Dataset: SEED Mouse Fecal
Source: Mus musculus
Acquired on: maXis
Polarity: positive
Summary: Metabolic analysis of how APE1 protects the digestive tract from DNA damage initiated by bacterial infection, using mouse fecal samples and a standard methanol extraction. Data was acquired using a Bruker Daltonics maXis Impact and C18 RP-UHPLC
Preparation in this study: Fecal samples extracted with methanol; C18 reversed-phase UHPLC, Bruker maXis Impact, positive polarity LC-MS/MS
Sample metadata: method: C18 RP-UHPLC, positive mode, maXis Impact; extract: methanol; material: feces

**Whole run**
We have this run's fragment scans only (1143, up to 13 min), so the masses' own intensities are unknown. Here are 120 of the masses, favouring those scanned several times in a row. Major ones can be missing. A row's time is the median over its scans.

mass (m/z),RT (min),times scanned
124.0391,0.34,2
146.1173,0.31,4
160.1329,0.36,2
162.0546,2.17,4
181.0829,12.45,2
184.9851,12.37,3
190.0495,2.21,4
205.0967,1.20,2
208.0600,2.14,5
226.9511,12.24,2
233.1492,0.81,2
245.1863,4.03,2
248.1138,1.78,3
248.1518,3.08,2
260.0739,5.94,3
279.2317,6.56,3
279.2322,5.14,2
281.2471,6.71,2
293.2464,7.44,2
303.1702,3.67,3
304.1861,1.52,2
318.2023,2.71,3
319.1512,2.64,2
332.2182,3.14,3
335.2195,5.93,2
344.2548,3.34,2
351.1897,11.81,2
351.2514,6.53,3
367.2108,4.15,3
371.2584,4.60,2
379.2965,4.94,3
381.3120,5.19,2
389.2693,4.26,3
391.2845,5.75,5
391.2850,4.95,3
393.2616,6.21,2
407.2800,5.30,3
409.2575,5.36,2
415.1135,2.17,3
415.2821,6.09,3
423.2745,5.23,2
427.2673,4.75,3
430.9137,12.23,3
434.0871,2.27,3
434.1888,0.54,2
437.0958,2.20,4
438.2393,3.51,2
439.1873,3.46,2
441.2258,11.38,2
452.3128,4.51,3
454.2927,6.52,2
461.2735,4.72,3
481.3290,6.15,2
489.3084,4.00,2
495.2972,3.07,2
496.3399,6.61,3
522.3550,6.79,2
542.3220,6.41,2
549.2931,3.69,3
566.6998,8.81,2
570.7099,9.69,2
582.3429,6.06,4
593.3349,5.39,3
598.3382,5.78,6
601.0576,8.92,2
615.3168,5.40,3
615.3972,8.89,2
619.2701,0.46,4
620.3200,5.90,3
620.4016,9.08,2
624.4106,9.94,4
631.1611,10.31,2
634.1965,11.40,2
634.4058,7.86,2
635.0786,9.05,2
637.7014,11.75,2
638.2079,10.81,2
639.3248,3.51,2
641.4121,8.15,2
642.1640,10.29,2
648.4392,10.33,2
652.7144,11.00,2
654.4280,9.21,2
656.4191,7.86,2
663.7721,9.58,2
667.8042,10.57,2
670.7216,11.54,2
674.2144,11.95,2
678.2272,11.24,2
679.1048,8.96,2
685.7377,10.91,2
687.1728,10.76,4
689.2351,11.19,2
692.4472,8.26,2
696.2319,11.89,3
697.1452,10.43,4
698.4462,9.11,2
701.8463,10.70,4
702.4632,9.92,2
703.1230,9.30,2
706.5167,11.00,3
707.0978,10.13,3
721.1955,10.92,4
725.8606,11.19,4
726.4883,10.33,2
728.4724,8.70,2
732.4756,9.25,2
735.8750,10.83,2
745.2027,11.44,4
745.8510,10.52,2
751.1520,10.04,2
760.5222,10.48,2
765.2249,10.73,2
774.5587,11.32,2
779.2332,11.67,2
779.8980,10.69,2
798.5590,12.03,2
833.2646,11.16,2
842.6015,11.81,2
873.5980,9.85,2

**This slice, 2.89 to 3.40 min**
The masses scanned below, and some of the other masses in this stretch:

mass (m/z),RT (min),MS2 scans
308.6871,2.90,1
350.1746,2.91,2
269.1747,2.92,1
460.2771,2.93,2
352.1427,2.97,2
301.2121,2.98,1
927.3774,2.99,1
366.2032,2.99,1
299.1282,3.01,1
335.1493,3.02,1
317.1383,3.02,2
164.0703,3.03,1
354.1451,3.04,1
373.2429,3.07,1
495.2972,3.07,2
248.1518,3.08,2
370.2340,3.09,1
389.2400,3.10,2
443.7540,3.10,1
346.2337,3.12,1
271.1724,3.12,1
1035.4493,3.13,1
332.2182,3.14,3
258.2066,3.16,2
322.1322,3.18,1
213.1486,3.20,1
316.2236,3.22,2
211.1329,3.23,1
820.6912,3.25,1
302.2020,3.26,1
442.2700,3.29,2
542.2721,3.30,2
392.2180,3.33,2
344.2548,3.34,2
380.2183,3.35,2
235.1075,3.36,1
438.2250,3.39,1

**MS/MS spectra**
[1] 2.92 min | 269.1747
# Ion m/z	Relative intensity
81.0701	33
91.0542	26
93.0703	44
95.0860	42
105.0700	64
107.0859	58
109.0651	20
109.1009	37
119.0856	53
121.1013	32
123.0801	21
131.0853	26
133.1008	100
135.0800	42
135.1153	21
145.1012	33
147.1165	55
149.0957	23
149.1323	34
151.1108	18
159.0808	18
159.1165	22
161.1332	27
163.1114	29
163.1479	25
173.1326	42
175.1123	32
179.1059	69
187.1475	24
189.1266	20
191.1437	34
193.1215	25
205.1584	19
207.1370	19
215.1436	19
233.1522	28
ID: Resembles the [M+H]+ spectrum of Verrucarol (CC1=CC2OC3CC(O)C(C)(C2(CO)CC1)C31CO1, m/z 267.1591); the precursor differs by +H2. Ion C15H25O4+, neutral C15H24O4. Reads as two more hydrogens (a reduced form). The scaffold is a hypothesis.
Peak formulas, by exact mass:
- 233.1522 = C15H21O2+ loss of 2 H2O
- 215.1436 = C15H19O+ loss of 3 H2O
- 205.1584 = C14H21O+ loss of CH2O2 + H2O
- 191.1437 = C13H19O+ loss of C2H6O3
- 189.1266 = C13H17O+
- 187.1475 = C14H19+
- 175.1123 = C12H15O+
- 173.1326 = C13H17+
- 163.1479 = C12H19+
- 163.1114 = C11H15O+
- 161.1332 = C12H17+
- 159.1165 = C12H15+
- 149.1323 = C11H17+
- 149.0957 = C10H13O+
- 147.1165 = C11H15+
- 145.1012 = C11H13+
- 135.0800 = C9H11O+
- 133.1008 = C10H13+
- 131.0853 = C10H11+
- 123.0801 = C8H11O+
- 121.1013 = C9H13+
- 119.0856 = C9H11+
- 109.1009 = C8H13+
- 109.0651 = C7H9O+
- 107.0859 = C8H11+
- 105.0700 = C8H9+
- 95.0860 = C7H11+
- 93.0703 = C7H9+
- 91.0542 = C7H7+
- 81.0701 = C6H9+

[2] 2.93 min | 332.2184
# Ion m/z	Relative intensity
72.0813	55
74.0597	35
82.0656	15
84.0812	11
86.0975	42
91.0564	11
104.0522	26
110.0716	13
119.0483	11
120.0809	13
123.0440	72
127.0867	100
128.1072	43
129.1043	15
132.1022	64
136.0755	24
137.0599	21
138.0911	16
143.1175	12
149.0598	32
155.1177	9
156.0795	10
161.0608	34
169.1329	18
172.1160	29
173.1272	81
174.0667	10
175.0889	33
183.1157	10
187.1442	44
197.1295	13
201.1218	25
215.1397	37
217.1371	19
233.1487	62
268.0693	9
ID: Ion C15H30N3O5+, likely [M+H]+ of C15H29N3O5; structure open.
Peak formulas, by exact mass:
- 233.1487 = C10H21N2O4+ loss of C5H9NO
- 215.1397 = C10H19N2O3+
- 201.1218 = C9H17N2O3+
- 197.1295 = C10H17N2O2+
- 187.1442 = C9H19N2O2+
- 183.1157 = C14H15+
- 174.0667 = C9H8N3O+
- 173.1272 = C8H17N2O2+
- 169.1329 = C9H17N2O+
- 155.1177 = C8H15N2O+
- 149.0598 = C9H9O2+
- 143.1175 = C7H15N2O+
- 138.0911 = C8H12NO+
- 137.0599 = C8H9O2+
- 136.0755 = C8H10NO+
- 132.1022 = C6H14NO2+
- 128.1072 = C7H14NO+
- 127.0867 = C6H11N2O+
- 123.0440 = C7H7O2+
- 120.0809 = C8H10N+
- 119.0483 = C8H7O+
- 110.0716 = C5H8N3+
- 84.0812 = C5H10N+
- 82.0656 = C5H8N+
- 74.0597 = C3H8NO+
- 72.0813 = C4H10N+
Structure candidates for C15H29N3O5 [M+H]+, most likely first:
- 0.08 Thr-Val-Leu, CC(C)CC(NC(=O)C(NC(=O)C(N)C(C)O)C(C)C)C(=O)O
- 0.05 Val-Thr-Ile, CCC(C)C(NC(=O)C(NC(=O)C(N)C(C)C)C(C)O)C(=O)O
- 0.87 other

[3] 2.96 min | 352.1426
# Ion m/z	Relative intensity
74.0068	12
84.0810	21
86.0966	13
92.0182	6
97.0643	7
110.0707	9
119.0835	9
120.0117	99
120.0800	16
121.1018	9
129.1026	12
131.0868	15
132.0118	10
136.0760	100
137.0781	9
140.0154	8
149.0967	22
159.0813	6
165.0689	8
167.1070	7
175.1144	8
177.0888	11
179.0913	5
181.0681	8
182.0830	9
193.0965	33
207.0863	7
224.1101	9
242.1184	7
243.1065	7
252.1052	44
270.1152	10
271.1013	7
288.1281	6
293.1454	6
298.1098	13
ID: Ion C14H26NO7S+, likely [M+H]+ of C14H25NO7S; structure open. This scan alone may not settle the call.
Peak formulas, by exact mass:
- 298.1098 = C14H20NO4S+ loss of 3 H2O
- 271.1013 = C13H19O4S+
- 270.1152 = C13H20NO3S+
- 252.1052 = C13H18NO2S+
- 224.1101 = C12H18NOS+
- 207.0863 = C8H15O6+
- 181.0681 = C10H13OS+
- 179.0913 = C7H15O5+
- 175.1144 = C9H19OS+
- 167.1070 = C10H15O2+
- 165.0689 = C13H9+
- 159.0813 = C11H11O+
- 149.0967 = C10H13O+
- 140.0154 = C6H6NOS+
- 136.0760 = C8H10NO+
- 132.0118 = C4H6NO2S+
- 121.1018 = C9H13+
- 120.0800 = C8H10N+
- 120.0117 = C3H6NO2S+
- 97.0643 = C6H9O+
- 86.0966 = C5H12N+
- 84.0810 = C5H10N+
- 74.0068 = C2H4NS+

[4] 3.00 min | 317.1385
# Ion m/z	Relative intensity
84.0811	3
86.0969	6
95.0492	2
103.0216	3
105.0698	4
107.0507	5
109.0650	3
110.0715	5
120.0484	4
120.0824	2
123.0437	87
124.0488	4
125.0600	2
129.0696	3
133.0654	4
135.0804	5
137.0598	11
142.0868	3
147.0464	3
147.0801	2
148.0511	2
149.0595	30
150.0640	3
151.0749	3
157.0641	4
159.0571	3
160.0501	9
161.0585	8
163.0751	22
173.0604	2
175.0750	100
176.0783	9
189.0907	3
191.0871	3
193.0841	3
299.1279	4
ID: The ion is C18H21O5+.
Peak formulas, by exact mass:
- 175.0750 = C11H11O2+
- 163.0751 = C10H11O2+
- 149.0595 = C9H9O2+
- 137.0598 = C8H9O2+
- 135.0804 = C9H11O+
- 123.0437 = C7H7O2+

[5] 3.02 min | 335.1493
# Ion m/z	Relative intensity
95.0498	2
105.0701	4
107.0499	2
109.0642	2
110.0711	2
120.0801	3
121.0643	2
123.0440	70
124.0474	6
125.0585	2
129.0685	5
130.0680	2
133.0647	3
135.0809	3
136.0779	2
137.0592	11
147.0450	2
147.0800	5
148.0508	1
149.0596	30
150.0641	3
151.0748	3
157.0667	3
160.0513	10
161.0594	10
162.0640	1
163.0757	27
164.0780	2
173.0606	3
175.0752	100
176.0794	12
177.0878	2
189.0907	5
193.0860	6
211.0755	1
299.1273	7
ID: Ion C18H23O6+, likely [M+H]+ of C18H22O6; structure open.
Peak formulas, by exact mass:
- 299.1273 = C18H19O4+ loss of 2 H2O
- 193.0860 = C11H13O3+
- 189.0907 = C12H13O2+
- 175.0752 = C11H11O2+
- 163.0757 = C10H11O2+
- 161.0594 = C10H9O2+
- 149.0596 = C9H9O2+
- 147.0800 = C10H11O+
- 137.0592 = C8H9O2+
- 123.0440 = C7H7O2+

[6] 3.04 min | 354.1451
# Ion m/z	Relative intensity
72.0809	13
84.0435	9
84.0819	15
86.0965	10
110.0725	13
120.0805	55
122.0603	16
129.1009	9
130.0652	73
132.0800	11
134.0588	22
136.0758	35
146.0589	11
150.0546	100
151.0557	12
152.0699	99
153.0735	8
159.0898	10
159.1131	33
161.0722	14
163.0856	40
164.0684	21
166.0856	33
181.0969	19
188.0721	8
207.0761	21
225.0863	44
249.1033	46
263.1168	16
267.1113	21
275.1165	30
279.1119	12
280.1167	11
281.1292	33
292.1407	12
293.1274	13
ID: Tentative composition C19H20N3O4+.
Peak formulas, by exact mass:
- 293.1274 = C18H17N2O2+ loss of CH3NO2
- 281.1292 = C17H17N2O2+ loss of C2H3NO2
- 279.1119 = C17H15N2O2+ loss of C2H5NO2
- 275.1165 = C18H15N2O+ loss of CH5NO3
- 267.1113 = C16H15N2O2+ loss of C3H5NO2
- 263.1168 = C17H15N2O+ loss of C2H5NO3
- 249.1033 = C16H13N2O+
- 225.0863 = C10H13N2O4+
- 207.0761 = C10H11N2O3+
- 181.0969 = C9H13N2O2+
- 166.0856 = C9H12NO2+
- 163.0856 = C9H11N2O+
- 152.0699 = C8H10NO2+
- 150.0546 = C8H8NO2+
- 146.0589 = C9H8NO+
- 136.0758 = C8H10NO+
- 132.0800 = C9H10N+
- 130.0652 = C9H8N+
- 122.0603 = C7H8NO+
- 120.0805 = C8H10N+
- 86.0965 = C5H12N+
- 84.0435 = C4H6NO+
- 72.0809 = C4H10N+
Structure candidates for C19H19N3O4 [M+H]+, most likely first:
- 0.50 Cc1ncc(CO)c(C2NC(C(=O)O)Cc3c2[nH]c2ccccc32)c1O
- 0.50 other

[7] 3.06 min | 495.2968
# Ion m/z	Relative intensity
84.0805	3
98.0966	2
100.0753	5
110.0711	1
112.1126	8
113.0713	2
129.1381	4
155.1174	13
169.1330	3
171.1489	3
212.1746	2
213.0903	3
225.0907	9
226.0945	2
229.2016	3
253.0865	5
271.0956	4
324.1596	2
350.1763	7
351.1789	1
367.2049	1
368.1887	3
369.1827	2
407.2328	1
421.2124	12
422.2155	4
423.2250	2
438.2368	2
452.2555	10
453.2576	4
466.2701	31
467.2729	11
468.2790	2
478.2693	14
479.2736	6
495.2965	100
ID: Ion C28H39N4O4+, likely [M+H]+ of C28H38N4O4; structure open. Likely class: Macrolactams.
Peak formulas, by exact mass:
- 495.2965 = C28H39N4O4+ (precursor)
- 478.2693 = C28H36N3O4+ loss of NH3
- 466.2701 = C27H36N3O4+ loss of CH3N
- 452.2555 = C26H34N3O4+ loss of C2H5N
- 438.2368 = C25H32N3O4+ loss of C3H7N
- 423.2250 = C25H31N2O4+ loss of C3H8N2
- 421.2124 = C25H29N2O4+ loss of C3H10N2
- 407.2328 = C25H31N2O3+ loss of C3H8N2O
- 350.1763 = C22H24NO3+
- 324.1596 = C20H22NO3+
- 271.0956 = C16H15O4+
- 253.0865 = C16H13O3+
- 229.2016 = C11H25N4O+
- 225.0907 = C15H13O2+
- 213.0903 = C14H13O2+
- 212.1746 = C11H22N3O+
- 171.1489 = C9H19N2O+
- 169.1330 = C9H17N2O+
- 155.1174 = C8H15N2O+
- 129.1381 = C7H17N2+
- 113.0713 = C5H9N2O+
- 112.1126 = C7H14N+
- 110.0711 = C5H8N3+
- 100.0753 = C5H10NO+
- 98.0966 = C6H12N+
- 84.0805 = C5H10N+
Structure candidates for C28H38N4O4 [M+H]+, most likely first:
- 0.17 O=C1CC2NCCCNCCCCN(CCCN1)C(=O)CCc1ccc(O)c(c1)Oc1ccc2cc1 (in silico)
- 0.83 other

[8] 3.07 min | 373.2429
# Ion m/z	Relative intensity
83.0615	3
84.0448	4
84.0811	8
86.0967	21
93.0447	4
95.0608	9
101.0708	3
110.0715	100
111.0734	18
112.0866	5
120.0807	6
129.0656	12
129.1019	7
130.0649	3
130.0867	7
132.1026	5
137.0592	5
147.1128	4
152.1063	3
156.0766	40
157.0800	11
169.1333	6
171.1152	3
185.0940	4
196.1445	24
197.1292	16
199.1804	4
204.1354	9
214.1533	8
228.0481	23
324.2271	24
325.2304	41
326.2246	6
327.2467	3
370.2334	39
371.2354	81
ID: Tentative composition C17H33N4O5+. This scan alone may not settle the call.

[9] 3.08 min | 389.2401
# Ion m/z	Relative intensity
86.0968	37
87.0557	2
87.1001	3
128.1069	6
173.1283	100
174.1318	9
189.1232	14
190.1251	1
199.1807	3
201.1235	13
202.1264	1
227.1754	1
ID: Ion C17H33N4O6+, likely [M+H]+ of C17H32N4O6; structure open. Likely class: Polypeptides.
Peak formulas, by exact mass:
- 201.1235 = C9H17N2O3+
- 189.1232 = C8H17N2O3+
- 173.1283 = C8H17N2O2+
- 128.1069 = C7H14NO+
- 86.0968 = C5H12N+
Structure candidates for C17H32N4O6 [M+H]+, most likely first:
- 0.12 CC(C)CC(NC(=O)C(N)CO)C(=O)NC(CC(C)C)C(=O)NCC(=O)O (in silico)
- 0.03 CCC(C)C(NC(=O)C(N)CO)C(=O)NC(CC(C)C)C(=O)NCC(=O)O (in silico)
- 0.85 other

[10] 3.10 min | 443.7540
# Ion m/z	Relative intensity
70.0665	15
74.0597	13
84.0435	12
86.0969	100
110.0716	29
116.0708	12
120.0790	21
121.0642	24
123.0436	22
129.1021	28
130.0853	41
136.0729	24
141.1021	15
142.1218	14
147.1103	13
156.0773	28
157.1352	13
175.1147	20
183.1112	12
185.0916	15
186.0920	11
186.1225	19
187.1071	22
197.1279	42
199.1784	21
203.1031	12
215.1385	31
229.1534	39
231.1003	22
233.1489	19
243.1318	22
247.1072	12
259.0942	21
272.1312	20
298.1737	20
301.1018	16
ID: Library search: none. Formula: undetermined. By mass alone: 116.0708 C5H10NO2+, 86.0969 C5H12N+, 74.0597 C3H8NO+.

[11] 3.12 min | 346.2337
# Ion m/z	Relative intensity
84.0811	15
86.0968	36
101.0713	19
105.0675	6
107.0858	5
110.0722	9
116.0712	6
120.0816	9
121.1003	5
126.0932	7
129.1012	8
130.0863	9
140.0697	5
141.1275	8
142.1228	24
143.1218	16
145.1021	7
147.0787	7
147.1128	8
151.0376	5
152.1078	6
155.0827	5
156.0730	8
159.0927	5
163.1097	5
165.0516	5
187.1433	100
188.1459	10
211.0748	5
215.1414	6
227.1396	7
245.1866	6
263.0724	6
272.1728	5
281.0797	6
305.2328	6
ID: Ion C16H32N3O5+, likely [M+H]+ of C16H31N3O5; structure open. Likely class: Polypeptides.
Peak formulas, by exact mass:
- 245.1866 = C12H25N2O3+
- 227.1396 = C11H19N2O3+
- 187.1433 = C9H19N2O2+
- 152.1078 = C9H14NO+
- 147.1128 = C6H15N2O2+
- 145.1021 = C11H13+
- 142.1228 = C8H16NO+
- 141.1275 = C9H17O+
- 140.0697 = C7H10NO2+
- 130.0863 = C6H12NO2+
- 129.1012 = C6H13N2O+
- 121.1003 = C9H13+
- 120.0816 = C8H10N+
- 116.0712 = C5H10NO2+
- 107.0858 = C8H11+
- 101.0713 = C4H9N2O+
- 86.0968 = C5H12N+
- 84.0811 = C5H10N+
Structure candidates for C16H31N3O5 [M+H]+, most likely first:
- 0.10 Thr-Ile-Leu, CCC(C)C(NC(=O)C(N)C(C)O)C(=O)NC(CC(C)C)C(=O)O
- 0.08 Thr-Ile-Ile, CCC(C)C(NC(=O)C(NC(=O)C(N)C(C)O)C(C)CC)C(=O)O
- 0.05 Thr-Leu-Ile, CCC(C)C(NC(=O)C(CC(C)C)NC(=O)C(N)C(C)O)C(=O)O
- 0.04 Thr-Leu-Leu, CC(C)CC(NC(=O)C(CC(C)C)NC(=O)C(N)C(C)O)C(=O)O
- 0.73 other

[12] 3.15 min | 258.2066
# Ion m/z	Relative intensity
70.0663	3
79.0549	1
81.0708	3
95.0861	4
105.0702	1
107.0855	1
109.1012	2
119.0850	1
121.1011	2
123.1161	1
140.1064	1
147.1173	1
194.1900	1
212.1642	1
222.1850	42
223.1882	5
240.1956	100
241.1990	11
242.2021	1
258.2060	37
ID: Ion C14H28NO3+, likely [M+H]+ of C14H27NO3; structure open.
Peak formulas, by exact mass:
- 258.2060 = C14H28NO3+ (precursor)
- 240.1956 = C14H26NO2+ loss of H2O
- 222.1850 = C14H24NO+ loss of 2 H2O
Structure candidates for C14H27NO3 [M+H]+, most likely first:
- 0.21 CC1NC(CCCCCCCC(=O)O)CCC1O
- 0.79 other

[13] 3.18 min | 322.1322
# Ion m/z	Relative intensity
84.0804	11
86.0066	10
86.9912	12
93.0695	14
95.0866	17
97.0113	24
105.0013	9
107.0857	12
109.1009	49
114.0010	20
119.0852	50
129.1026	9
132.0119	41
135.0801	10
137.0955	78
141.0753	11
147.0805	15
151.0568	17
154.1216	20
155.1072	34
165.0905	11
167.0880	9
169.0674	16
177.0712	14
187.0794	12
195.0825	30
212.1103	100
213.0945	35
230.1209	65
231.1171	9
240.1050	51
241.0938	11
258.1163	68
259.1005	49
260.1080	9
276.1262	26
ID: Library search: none. Candidate ion formulas, none certain: C13H24NO6S+, score 0.75. Top candidate: [M+H]+ of C13H23NO6S. Under C13H24NO6S+: peaks explained: 276.1262 C12H22NO4S+, 259.1005 C12H19O4S+, 258.1163 C12H20NO3S+, 240.1050 C12H18NO2S+, 230.1209 C11H20NO2S+, 213.0945 C11H17O2S+, 212.1103 C11H18NOS+, 195.0825 C11H15OS+, 187.0794 C9H15O2S+, 169.0674 C9H13OS+, 167.0880 C10H15S+, 165.0905 C10H13O2+, 155.1072 C9H15O2+, 154.1216 C9H16NO+, 151.0568 C9H11S+, 147.0805 C10H11O+, 137.0955 C9H13O+, 135.0801 C9H11O+, 132.0119 C4H6NO2S+, 119.0852 C9H11+, 114.0010 C4H4NOS+, 109.1009 C8H13+, 107.0857 C8H11+, 105.0013 C3H5O2S+, 97.0113 C5H5S+, 93.0695 C7H9+, 86.0066 C3H4NS+, 84.0804 C5H10N+. Precursor loses CH2O2 to 276.1262, CH2O2 + H2O to 258.1163.

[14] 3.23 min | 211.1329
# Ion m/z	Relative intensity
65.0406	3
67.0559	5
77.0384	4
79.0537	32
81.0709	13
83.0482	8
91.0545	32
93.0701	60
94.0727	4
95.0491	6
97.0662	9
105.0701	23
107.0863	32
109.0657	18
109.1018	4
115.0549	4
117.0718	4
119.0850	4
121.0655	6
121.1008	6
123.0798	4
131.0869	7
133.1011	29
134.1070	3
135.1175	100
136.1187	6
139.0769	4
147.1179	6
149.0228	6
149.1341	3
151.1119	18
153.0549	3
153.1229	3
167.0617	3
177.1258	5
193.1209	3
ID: The ion is C12H19O3+.
Peak formulas, by exact mass:
- 151.1119 = C10H15O+ loss of C2H4O2
- 135.1175 = C10H15+ loss of C2H4O3
- 133.1011 = C10H13+ loss of C2H6O3
- 121.1008 = C9H13+ loss of C3H6O3
- 121.0655 = C8H9O+ loss of C4H10O2
- 109.1018 = C8H13+
- 109.0657 = C7H9O+
- 107.0863 = C8H11+
- 105.0701 = C8H9+
- 95.0491 = C6H7O+
- 93.0701 = C7H9+
- 91.0545 = C7H7+
- 83.0482 = C5H7O+
- 81.0709 = C6H9+
- 79.0537 = C6H7+

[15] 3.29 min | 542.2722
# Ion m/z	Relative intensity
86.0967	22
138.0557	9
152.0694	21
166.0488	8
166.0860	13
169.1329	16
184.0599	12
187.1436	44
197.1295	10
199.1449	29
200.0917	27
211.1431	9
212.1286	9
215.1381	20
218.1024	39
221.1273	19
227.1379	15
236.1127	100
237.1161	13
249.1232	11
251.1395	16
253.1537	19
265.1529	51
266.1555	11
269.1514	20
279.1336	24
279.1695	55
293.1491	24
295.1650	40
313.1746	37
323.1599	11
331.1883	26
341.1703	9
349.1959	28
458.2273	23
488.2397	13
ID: Ion C25H40N3O10+, likely [M+H]+ of C25H39N3O10; structure open. Likely class: Carboxylic acids and derivatives.
Peak formulas, by exact mass:
- 488.2397 = C25H34N3O7+ loss of 3 H2O
- 458.2273 = C24H32N3O6+
- 349.1959 = C15H29N2O7+
- 341.1703 = C16H25N2O6+
- 323.1599 = C16H23N2O5+
- 313.1746 = C15H25N2O5+
- 295.1650 = C15H23N2O4+
- 293.1491 = C15H21N2O4+
- 279.1695 = C15H23N2O3+
- 279.1336 = C14H19N2O4+
- 269.1514 = C16H19N3O+•
- 265.1529 = C14H21N2O3+
- 253.1537 = C13H21N2O3+
- 251.1395 = C13H19N2O3+
- 249.1232 = C13H17N2O3+
- 236.1127 = C9H18NO6+
- 227.1379 = C11H19N2O3+
- 221.1273 = C12H17N2O2+
- 218.1024 = C9H16NO5+
- 215.1381 = C10H19N2O3+
- 212.1286 = C11H18NO3+
- 211.1431 = C11H19N2O2+
- 200.0917 = C9H14NO4+
- 199.1449 = C10H19N2O2+
- 197.1295 = C10H17N2O2+
- 187.1436 = C9H19N2O2+
- 184.0599 = C8H10NO4+
- 169.1329 = C9H17N2O+
- 166.0860 = C9H12NO2+
- 166.0488 = C8H8NO3+
- 138.0557 = C7H8NO2+
- 86.0967 = C5H12N+
Structure candidates for C25H39N3O10 [M+H]+, most likely first:
- 0.15 CC(C)CC(NC(=O)C(NCC(=O)C(O)C(O)C(O)CO)C(C)O)C(=O)NC(Cc1ccccc1)C(=O)O (in silico)
- 0.03 CCC(C)C(NC(=O)C(NCC(=O)C(O)C(O)C(O)CO)C(C)O)C(=O)NC(Cc1ccccc1)C(=O)O (in silico)
- 0.82 other

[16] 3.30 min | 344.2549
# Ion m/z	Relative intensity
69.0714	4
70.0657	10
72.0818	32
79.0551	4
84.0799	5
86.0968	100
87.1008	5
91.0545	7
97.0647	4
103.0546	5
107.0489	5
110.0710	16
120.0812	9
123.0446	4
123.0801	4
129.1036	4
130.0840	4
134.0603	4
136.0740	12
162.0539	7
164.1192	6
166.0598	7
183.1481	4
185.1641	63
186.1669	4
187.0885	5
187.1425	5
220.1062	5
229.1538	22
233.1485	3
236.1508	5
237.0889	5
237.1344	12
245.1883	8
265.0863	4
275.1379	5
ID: Ion C17H34N3O4+, likely [M+H]+ of C17H33N3O4; structure open.
Peak formulas, by exact mass:
- 229.1538 = C11H21N2O3+
- 185.1641 = C10H21N2O+
- 183.1481 = C10H19N2O+
- 162.0539 = C9H8NO2+
- 134.0603 = C8H8NO+
- 120.0812 = C8H10N+
- 110.0710 = C5H8N3+
- 107.0489 = C7H7O+
- 103.0546 = C8H7+
- 97.0647 = C6H9O+
- 91.0545 = C7H7+
- 86.0968 = C5H12N+
- 84.0799 = C5H10N+
- 72.0818 = C4H10N+
- 70.0657 = C4H8N+

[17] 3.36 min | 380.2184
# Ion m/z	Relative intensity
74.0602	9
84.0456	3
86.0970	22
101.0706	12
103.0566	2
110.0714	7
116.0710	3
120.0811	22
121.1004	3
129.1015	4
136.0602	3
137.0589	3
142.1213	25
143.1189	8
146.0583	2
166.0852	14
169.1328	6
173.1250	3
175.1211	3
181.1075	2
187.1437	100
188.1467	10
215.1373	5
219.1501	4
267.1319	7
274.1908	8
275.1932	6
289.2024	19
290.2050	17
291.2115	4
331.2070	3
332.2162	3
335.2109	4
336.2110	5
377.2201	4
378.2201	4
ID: Ion C19H30N3O5+, likely [M+H]+ of C19H29N3O5; structure open. Likely class: Polypeptides.
Peak formulas, by exact mass:
- 274.1908 = C16H24N3O+
- 187.1437 = C9H19N2O2+
- 169.1328 = C9H17N2O+
- 166.0852 = C9H12NO2+
- 129.1015 = C6H13N2O+
- 120.0811 = C8H10N+
- 110.0714 = C5H8N3+
- 101.0706 = C4H9N2O+
- 86.0970 = C5H12N+
- 74.0602 = C3H8NO+

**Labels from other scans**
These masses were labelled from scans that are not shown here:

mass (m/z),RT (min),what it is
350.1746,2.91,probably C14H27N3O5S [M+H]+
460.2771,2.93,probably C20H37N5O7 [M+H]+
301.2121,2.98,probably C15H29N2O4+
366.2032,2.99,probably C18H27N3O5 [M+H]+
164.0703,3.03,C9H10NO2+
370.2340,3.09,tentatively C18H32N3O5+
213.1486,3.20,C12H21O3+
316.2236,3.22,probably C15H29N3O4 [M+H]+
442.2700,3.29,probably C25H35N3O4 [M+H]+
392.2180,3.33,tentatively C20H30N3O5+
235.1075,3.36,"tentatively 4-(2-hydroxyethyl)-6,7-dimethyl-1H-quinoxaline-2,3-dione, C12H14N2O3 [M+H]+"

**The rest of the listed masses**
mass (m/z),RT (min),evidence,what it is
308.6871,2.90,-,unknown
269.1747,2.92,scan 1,probably C15H24O4 [M+H]+
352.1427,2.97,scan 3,probably C14H25NO7S [M+H]+
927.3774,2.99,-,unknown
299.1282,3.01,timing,probably [M+H-2H2O]+ of the molecule that gives 335.1493 (C18H22O6)
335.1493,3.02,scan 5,probably C18H22O6 [M+H]+
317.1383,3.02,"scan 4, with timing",probably [M+H-H2O]+ of the molecule that gives 335.1493 (C18H22O6)
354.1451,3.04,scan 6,tentatively C19H20N3O4+
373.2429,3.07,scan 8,tentatively C17H33N4O5+
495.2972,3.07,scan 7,probably C28H38N4O4 [M+H]+
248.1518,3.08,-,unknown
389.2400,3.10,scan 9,probably C17H32N4O6 [M+H]+
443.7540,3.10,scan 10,unknown
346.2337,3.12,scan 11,probably C16H31N3O5 [M+H]+
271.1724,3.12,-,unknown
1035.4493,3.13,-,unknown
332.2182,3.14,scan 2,probably C15H29N3O5 [M+H]+
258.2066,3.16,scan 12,probably C14H27NO3 [M+H]+
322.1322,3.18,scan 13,unknown
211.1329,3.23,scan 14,C12H19O3+
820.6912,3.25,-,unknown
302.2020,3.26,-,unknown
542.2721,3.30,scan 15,probably C25H39N3O10 [M+H]+
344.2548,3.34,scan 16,probably C17H33N3O4 [M+H]+
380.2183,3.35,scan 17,probably C19H29N3O5 [M+H]+
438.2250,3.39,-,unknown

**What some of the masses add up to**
- At 3.02 min, 3 masses probably come from one molecule, C18H22O6: 335.1493 [M+H]+, 317.1383 [M+H-H2O]+ and 299.1282 [M+H-2H2O]+.